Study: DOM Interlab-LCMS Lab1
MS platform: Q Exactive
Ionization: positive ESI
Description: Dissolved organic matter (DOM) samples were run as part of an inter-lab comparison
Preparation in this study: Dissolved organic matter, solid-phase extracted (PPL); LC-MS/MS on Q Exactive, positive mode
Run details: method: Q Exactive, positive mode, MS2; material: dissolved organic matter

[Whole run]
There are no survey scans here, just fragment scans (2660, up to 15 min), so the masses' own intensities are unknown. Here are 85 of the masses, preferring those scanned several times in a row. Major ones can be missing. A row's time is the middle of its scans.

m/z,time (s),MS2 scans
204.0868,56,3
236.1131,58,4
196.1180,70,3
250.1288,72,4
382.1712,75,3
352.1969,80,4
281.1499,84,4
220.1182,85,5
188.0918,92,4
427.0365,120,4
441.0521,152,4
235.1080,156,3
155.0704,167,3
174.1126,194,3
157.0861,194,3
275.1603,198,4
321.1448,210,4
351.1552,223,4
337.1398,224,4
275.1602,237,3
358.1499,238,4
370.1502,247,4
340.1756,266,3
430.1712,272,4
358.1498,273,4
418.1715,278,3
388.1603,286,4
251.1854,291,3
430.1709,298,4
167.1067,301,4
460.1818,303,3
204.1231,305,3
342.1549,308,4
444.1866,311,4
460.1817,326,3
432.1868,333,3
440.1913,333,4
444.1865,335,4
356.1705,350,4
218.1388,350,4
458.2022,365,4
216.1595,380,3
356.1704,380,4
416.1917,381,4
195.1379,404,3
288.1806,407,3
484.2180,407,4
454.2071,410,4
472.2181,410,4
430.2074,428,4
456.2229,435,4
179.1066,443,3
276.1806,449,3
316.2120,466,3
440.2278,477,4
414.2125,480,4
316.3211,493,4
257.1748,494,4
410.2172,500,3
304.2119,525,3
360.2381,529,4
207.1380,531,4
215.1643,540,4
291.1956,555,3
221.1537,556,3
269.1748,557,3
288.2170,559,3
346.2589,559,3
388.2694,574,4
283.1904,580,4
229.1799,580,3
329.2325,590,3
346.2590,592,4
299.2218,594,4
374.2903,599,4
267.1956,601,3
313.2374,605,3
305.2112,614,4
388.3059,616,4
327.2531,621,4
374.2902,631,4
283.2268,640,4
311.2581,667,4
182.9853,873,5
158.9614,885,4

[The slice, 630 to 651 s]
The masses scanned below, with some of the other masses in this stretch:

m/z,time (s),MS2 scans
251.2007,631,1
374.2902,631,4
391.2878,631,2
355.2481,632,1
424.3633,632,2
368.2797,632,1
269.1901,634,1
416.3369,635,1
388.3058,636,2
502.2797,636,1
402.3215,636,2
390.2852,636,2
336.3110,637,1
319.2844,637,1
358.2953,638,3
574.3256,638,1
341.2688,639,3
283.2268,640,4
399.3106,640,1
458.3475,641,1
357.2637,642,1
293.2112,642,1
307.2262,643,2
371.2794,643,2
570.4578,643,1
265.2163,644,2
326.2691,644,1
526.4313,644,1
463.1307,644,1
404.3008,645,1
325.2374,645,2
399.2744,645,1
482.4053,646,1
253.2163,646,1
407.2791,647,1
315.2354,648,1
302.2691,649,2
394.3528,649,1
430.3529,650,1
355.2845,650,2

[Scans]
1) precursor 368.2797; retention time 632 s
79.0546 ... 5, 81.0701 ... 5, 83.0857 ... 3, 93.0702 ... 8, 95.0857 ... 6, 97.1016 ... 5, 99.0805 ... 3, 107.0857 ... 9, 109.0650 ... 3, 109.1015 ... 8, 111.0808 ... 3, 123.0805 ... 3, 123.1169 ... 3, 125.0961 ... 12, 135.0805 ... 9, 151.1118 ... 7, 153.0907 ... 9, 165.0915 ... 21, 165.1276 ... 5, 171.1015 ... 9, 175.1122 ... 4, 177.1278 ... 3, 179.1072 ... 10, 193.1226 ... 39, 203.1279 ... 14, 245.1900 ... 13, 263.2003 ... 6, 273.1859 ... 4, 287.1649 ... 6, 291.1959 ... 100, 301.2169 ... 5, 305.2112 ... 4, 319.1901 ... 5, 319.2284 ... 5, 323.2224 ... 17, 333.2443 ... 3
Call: Losses from the precursor: C2H7N to 323.2224. Likely formula C21H34O4 ([M+NH4]+, ion C21H38NO4+). Estimated probability 0.81.

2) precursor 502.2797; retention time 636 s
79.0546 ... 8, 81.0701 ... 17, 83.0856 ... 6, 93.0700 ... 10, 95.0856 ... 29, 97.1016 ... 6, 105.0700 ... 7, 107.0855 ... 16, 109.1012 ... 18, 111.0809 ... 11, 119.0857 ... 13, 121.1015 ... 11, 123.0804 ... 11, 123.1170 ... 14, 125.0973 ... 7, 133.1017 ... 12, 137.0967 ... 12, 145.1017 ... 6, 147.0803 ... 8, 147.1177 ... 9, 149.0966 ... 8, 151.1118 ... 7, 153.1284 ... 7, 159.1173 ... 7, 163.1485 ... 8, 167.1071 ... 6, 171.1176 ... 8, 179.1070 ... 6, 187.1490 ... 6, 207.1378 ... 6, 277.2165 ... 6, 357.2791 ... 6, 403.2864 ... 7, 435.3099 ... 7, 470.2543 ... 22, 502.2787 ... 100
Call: Losses from the precursor: CH4O to 470.2543. Tentative composition C28H40NO7+. Estimated probability 0.57.

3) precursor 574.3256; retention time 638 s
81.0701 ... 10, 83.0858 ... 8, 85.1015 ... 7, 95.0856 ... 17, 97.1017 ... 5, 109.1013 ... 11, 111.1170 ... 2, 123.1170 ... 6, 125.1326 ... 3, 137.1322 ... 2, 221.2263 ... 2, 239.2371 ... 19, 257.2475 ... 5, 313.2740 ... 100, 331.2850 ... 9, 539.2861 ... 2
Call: Tentatively the lipid SQMG 16:0 (C25H48O11S, [M+NH4]+). Estimated probability 0.59.

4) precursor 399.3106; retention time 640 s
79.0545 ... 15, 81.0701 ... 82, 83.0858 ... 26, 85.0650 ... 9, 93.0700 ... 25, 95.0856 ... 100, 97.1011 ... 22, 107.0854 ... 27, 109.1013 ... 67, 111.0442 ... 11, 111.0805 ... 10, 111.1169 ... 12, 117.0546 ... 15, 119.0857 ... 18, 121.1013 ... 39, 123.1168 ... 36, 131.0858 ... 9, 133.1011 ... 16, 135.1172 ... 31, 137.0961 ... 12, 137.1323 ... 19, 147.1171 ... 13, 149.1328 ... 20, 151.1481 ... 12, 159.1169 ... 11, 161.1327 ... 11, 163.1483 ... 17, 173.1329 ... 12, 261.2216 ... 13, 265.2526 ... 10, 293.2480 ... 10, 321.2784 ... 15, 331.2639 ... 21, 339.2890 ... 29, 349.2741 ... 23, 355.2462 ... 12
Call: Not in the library, but it fragments like Avocadene 2-acetate (C=CCCCCCCCCCCCC(O)CC(CO)OC(C)=O) offset by +70.0419 = +C4H6O. Ion C23H43O5+, neutral C23H42O5. The formula is firmer than the structure.

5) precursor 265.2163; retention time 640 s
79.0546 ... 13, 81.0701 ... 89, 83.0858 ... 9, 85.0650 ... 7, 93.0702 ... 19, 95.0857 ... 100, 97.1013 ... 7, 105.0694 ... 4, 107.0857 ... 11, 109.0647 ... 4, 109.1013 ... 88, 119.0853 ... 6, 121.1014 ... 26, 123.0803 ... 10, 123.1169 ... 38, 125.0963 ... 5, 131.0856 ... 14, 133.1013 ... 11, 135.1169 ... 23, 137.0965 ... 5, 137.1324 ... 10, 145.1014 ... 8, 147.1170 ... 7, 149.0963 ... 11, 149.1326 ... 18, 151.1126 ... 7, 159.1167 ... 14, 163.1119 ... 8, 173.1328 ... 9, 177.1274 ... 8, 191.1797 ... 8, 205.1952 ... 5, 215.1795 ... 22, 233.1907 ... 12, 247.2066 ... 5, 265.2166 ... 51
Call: Composition C17H29O2+; not identified further. Estimated probability 1.00. Class: Fatty Acyls.

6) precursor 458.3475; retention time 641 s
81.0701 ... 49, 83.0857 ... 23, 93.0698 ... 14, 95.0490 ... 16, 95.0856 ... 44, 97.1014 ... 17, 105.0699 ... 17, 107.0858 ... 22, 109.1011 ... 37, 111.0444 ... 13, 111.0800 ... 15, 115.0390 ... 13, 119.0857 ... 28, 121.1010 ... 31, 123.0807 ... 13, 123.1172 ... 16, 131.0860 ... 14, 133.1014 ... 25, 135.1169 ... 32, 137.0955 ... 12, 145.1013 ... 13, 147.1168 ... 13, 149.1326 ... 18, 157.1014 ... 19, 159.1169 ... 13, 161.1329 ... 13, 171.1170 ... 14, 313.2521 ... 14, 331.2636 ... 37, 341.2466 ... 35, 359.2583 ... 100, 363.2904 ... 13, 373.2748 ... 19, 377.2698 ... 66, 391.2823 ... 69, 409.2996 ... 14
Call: Likely formula C25H44O6 ([M+NH4]+, ion C25H48NO6+). Estimated probability 0.97.

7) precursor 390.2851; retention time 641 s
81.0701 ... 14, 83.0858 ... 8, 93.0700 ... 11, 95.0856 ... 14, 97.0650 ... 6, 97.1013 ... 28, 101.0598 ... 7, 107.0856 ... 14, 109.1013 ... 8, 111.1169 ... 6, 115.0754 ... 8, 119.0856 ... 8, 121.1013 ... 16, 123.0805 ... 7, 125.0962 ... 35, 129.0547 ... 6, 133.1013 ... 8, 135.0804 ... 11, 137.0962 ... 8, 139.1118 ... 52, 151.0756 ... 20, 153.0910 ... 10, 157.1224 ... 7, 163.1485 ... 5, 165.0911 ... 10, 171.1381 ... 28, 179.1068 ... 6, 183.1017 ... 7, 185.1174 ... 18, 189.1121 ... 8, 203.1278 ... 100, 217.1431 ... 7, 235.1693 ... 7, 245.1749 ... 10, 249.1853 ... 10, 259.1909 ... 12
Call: Likely formula C20H36O6 ([M+NH4]+, ion C20H40NO6+). Estimated probability 0.96. Class: Fatty Acyls.

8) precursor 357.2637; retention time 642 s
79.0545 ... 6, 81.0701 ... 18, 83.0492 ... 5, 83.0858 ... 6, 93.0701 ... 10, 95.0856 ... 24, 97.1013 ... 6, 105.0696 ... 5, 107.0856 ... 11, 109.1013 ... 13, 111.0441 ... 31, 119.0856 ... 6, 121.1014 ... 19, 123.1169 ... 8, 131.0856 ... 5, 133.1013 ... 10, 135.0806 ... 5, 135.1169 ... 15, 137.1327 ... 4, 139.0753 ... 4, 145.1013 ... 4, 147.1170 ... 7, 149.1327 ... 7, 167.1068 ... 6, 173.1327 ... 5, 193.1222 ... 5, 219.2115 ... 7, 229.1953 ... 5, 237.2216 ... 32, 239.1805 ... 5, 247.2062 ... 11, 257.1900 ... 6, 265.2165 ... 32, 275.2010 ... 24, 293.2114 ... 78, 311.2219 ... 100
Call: Likely formula C20H36O5 ([M+H]+, ion C20H37O5+). Estimated probability 0.93.

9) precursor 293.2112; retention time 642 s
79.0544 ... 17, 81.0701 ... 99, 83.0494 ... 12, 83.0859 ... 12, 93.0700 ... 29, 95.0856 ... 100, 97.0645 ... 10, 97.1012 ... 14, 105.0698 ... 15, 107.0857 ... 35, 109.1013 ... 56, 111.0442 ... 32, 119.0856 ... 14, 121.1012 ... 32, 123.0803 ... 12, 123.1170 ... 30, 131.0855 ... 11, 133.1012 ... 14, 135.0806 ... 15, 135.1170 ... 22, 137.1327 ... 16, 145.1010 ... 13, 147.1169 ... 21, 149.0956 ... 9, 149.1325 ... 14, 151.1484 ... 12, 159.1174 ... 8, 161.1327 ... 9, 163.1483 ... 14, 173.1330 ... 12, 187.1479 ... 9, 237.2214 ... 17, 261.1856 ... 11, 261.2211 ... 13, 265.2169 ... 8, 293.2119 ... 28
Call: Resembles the [M+H]+ spectrum of FA 18:3 (m/z 279.2319); the precursor differs by +O -H2. Ion C18H29O3+, neutral C18H28O3. Most simply CH2 oxidized to a carbonyl, position undetermined. The scaffold is a hypothesis.

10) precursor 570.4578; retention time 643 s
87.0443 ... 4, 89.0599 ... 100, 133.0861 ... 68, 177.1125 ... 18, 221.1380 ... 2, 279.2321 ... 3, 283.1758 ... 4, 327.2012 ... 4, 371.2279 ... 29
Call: Likely formula C29H60O9 ([M+NH4]+, ion C29H64NO9+). Estimated probability 0.96. Class: Organooxygen compounds.
Chance of each structure for C29H60O9 [M+NH4]+: 0.26 CCCCCCCCCCCC(C)OCCOCCOCCOCCOCCOCCOCCOCCO | 0.14 CCCCCCCCCCCCCOCCOCCOCCOCCOCCOCCOCCOCCO | 0.04 CCCCCCCCCCC(CC)OCCOCCOCCOCCOCCOCCOCCOCCO (in silico) | 0.03 CCCCCCC(CCCCCC)OCCOCCOCCOCCOCCOCCOCCOCCO (in silico) | 0.53 something else

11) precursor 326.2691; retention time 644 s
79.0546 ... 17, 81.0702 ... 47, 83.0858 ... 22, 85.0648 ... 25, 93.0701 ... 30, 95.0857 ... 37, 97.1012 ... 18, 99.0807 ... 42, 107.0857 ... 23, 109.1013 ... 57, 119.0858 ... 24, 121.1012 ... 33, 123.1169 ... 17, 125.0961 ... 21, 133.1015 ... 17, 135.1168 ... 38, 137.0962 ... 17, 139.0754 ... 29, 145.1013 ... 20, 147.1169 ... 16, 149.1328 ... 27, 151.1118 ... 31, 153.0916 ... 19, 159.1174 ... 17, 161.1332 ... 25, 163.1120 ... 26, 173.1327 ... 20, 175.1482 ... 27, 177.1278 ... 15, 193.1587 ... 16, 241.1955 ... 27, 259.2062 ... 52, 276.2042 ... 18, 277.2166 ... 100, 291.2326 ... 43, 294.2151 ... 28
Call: Composition C19H36NO3+; not identified further. Estimated probability 0.99.

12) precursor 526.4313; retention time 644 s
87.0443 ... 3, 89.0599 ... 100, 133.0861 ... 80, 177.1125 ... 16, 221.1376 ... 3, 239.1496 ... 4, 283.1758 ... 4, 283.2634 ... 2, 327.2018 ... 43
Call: Likely formula C27H56O8 ([M+NH4]+, ion C27H60NO8+). Estimated probability 0.99. Class: Organooxygen compounds.
Chance of each structure for C27H56O8 [M+NH4]+: 0.19 CCCCCCCCCCCCCOCCOCCOCCOCCOCCOCCOCCO | 0.10 CCCCCCCCCCCC(C)OCCOCCOCCOCCOCCOCCOCCO (in silico) | 0.71 something else

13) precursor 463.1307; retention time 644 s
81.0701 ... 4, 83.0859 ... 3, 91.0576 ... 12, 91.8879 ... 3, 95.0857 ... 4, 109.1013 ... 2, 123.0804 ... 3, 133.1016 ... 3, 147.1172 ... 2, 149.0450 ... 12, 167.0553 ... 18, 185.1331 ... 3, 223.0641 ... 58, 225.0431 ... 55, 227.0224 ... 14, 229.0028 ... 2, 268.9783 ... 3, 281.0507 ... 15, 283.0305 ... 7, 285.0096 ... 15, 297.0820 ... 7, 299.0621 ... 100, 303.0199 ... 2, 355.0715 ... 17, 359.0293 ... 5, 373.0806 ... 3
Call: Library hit: CC1CN(c2ccc(OC(F)(F)F)cc2)CC(C)N1S(=O)(=O)c1cccc2c1CC(C(=O)O)C2; C23H25F3N2O5S; [M+H-2H2O]+.

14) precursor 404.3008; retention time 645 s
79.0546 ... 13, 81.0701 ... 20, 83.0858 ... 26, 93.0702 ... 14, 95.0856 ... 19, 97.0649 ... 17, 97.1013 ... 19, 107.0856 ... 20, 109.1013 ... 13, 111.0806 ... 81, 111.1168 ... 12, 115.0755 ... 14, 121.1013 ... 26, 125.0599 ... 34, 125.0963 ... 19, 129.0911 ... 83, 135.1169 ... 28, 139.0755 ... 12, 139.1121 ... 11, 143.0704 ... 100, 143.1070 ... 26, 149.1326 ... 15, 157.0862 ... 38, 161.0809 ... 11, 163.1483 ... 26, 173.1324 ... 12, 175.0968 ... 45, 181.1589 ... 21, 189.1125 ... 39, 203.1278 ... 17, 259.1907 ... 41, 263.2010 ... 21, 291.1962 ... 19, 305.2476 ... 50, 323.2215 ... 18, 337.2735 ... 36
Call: Likely formula C21H38O6 ([M+NH4]+, ion C21H42NO6+). Estimated probability 0.94.

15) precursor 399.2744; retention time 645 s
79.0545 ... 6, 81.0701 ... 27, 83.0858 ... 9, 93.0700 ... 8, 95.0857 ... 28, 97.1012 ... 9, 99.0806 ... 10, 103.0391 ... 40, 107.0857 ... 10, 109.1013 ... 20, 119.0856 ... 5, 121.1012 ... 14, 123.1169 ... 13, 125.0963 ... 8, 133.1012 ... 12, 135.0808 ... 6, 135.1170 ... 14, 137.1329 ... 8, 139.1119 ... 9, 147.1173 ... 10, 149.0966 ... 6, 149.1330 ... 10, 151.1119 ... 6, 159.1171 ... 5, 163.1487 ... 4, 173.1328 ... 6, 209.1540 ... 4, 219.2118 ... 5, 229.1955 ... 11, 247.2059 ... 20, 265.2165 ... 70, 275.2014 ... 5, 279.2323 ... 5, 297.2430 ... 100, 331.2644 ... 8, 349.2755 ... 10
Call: Likely formula C22H38O6 ([M+H]+, ion C22H39O6+). Estimated probability 0.83.

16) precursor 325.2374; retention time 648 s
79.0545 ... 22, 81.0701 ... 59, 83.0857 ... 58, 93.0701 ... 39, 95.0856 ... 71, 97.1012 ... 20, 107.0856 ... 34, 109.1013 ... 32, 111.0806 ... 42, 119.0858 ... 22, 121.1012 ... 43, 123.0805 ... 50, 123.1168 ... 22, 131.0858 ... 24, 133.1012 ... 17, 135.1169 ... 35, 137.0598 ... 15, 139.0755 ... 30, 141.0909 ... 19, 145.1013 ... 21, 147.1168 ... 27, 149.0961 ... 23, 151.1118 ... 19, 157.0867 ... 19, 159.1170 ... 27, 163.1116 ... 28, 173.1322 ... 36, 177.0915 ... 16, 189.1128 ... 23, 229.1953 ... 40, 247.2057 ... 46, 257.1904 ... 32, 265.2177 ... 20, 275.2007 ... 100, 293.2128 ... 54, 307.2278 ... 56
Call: Composition C19H33O4+; not identified further. Estimated probability 1.00.

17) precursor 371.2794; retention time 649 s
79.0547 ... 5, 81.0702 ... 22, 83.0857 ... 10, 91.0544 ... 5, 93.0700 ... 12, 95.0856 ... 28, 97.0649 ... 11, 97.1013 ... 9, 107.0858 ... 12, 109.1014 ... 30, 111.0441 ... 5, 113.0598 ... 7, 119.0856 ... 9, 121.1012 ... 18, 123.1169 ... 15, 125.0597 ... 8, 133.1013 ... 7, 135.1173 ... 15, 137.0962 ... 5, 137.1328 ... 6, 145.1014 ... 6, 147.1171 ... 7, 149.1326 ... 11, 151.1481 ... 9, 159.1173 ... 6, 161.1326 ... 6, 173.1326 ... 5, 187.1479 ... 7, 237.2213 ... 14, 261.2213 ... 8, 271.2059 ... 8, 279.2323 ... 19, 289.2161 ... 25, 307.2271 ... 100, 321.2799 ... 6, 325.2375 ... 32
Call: Likely formula C21H38O5 ([M+H]+, ion C21H39O5+). Estimated probability 0.77.

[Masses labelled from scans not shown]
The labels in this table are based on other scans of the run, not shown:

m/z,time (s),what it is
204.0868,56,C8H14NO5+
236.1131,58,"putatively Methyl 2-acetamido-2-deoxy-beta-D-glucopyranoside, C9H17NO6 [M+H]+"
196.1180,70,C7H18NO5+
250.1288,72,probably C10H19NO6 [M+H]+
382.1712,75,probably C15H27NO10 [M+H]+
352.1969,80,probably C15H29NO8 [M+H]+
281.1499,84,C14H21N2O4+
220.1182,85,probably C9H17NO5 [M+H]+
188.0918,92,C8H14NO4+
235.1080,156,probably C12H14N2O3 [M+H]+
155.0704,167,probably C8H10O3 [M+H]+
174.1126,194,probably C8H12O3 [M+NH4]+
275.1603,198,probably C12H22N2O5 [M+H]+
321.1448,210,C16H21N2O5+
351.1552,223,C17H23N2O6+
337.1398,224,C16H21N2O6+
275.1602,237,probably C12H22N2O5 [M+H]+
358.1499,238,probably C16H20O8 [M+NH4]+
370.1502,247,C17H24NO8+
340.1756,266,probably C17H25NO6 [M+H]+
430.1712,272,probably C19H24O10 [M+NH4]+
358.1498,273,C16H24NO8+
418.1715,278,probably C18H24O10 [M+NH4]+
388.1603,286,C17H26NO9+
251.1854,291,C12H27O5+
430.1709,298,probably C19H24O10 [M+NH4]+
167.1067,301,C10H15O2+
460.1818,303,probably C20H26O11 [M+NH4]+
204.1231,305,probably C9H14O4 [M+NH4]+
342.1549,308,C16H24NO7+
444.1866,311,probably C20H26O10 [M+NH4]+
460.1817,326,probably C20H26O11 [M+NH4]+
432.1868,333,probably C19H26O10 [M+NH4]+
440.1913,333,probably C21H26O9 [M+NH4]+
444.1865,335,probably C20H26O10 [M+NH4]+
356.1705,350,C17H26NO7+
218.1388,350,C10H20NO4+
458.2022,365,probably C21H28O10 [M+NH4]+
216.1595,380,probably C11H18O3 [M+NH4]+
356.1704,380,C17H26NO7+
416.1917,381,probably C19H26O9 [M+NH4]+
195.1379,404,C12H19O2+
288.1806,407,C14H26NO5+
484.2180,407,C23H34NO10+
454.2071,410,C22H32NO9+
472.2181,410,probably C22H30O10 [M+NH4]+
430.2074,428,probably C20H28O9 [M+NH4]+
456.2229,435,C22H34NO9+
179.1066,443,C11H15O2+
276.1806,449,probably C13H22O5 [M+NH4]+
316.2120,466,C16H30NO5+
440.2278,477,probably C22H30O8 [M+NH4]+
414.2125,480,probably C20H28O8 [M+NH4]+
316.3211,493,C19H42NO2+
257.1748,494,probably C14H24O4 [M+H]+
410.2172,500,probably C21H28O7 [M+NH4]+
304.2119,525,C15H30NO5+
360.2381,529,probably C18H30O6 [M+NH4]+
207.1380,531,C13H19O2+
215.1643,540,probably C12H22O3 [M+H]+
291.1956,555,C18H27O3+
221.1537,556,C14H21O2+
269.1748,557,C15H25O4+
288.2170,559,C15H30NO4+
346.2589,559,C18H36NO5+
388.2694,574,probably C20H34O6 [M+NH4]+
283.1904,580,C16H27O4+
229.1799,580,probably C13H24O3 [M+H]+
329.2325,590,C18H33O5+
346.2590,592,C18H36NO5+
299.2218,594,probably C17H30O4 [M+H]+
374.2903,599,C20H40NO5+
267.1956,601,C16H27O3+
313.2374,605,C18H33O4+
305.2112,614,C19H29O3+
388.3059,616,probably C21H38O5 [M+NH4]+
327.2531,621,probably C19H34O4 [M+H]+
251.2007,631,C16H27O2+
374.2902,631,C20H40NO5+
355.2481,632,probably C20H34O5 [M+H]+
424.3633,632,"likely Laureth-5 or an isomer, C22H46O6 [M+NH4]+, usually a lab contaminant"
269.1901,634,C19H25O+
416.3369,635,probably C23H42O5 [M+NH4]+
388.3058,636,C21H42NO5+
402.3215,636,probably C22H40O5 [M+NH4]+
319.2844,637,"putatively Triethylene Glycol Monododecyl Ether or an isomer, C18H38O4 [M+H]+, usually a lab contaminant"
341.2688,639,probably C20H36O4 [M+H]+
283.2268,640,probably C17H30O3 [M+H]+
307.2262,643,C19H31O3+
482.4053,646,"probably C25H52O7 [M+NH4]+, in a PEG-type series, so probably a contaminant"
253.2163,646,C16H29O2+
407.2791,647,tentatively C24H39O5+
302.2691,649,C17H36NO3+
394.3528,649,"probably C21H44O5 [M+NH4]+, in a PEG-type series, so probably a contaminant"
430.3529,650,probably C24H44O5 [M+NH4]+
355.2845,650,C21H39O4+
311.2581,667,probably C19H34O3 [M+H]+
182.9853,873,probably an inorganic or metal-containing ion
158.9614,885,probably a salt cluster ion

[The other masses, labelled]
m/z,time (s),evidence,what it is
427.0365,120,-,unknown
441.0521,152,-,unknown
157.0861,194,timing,probably [M+H]+ of the molecule that gives 174.1126 (C8H12O3)
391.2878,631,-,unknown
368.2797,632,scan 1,probably C21H34O4 [M+NH4]+
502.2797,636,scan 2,tentatively C28H40NO7+
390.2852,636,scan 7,probably C20H36O6 [M+NH4]+
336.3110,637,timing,"probably [M+NH4]+ of the molecule that gives 319.2844 (putatively Triethylene Glycol Monododecyl Ether or an isomer), usually a lab contaminant"
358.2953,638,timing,probably [M+NH4]+ of the molecule that gives 341.2688 (C20H36O4)
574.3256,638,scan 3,"tentatively SQMG 16:0, C25H48O11S [M+NH4]+"
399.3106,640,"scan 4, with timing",probably [M+H]+ of the molecule that gives 416.3369 (C23H42O5)
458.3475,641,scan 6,probably C25H44O6 [M+NH4]+
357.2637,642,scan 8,probably C20H36O5 [M+H]+
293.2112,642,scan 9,probably C18H28O3 [M+H]+
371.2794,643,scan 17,probably C21H38O5 [M+H]+
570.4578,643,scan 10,"probably C29H60O9 [M+NH4]+, in a PEG-type series, so probably a contaminant"
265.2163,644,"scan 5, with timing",probably [M+H-H2O]+ of the molecule that gives 283.2268 (C17H30O3)
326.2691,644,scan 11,C19H36NO3+
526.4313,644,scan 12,"probably C27H56O8 [M+NH4]+, in a PEG-type series, so probably a contaminant"
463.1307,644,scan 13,"putatively CC1CN(c2ccc(OC(F)(F)F)cc2)CC(C)N1S(=O)(=O)c1cccc2c1CC(C(=O)O)C2, C23H25F3N2O5S [M+H-2H2O]+"
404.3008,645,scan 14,probably C21H38O6 [M+NH4]+
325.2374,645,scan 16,C19H33O4+
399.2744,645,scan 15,probably C22H38O6 [M+H]+
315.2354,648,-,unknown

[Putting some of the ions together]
- At 194 s, 2 masses probably come from one molecule, C8H12O3: 174.1126 [M+NH4]+ and 157.0861 [M+H]+.
- At 635 s, 2 masses probably come from one molecule, C23H42O5: 416.3369 [M+NH4]+ and 399.3106 [M+H]+.
- At 637 s, 2 masses probably come from one molecule, putatively Triethylene Glycol Monododecyl Ether or an isomer (C18H38O4), usually a lab contaminant: 319.2844 [M+H]+ and 336.3110 [M+NH4]+.
- At 639 s, 2 masses probably come from one molecule, C20H36O4: 341.2688 [M+H]+ and 358.2953 [M+NH4]+.
- At 640 s, 2 masses probably come from one molecule, C17H30O3: 283.2268 [M+H]+ and 265.2163 [M+H-H2O]+.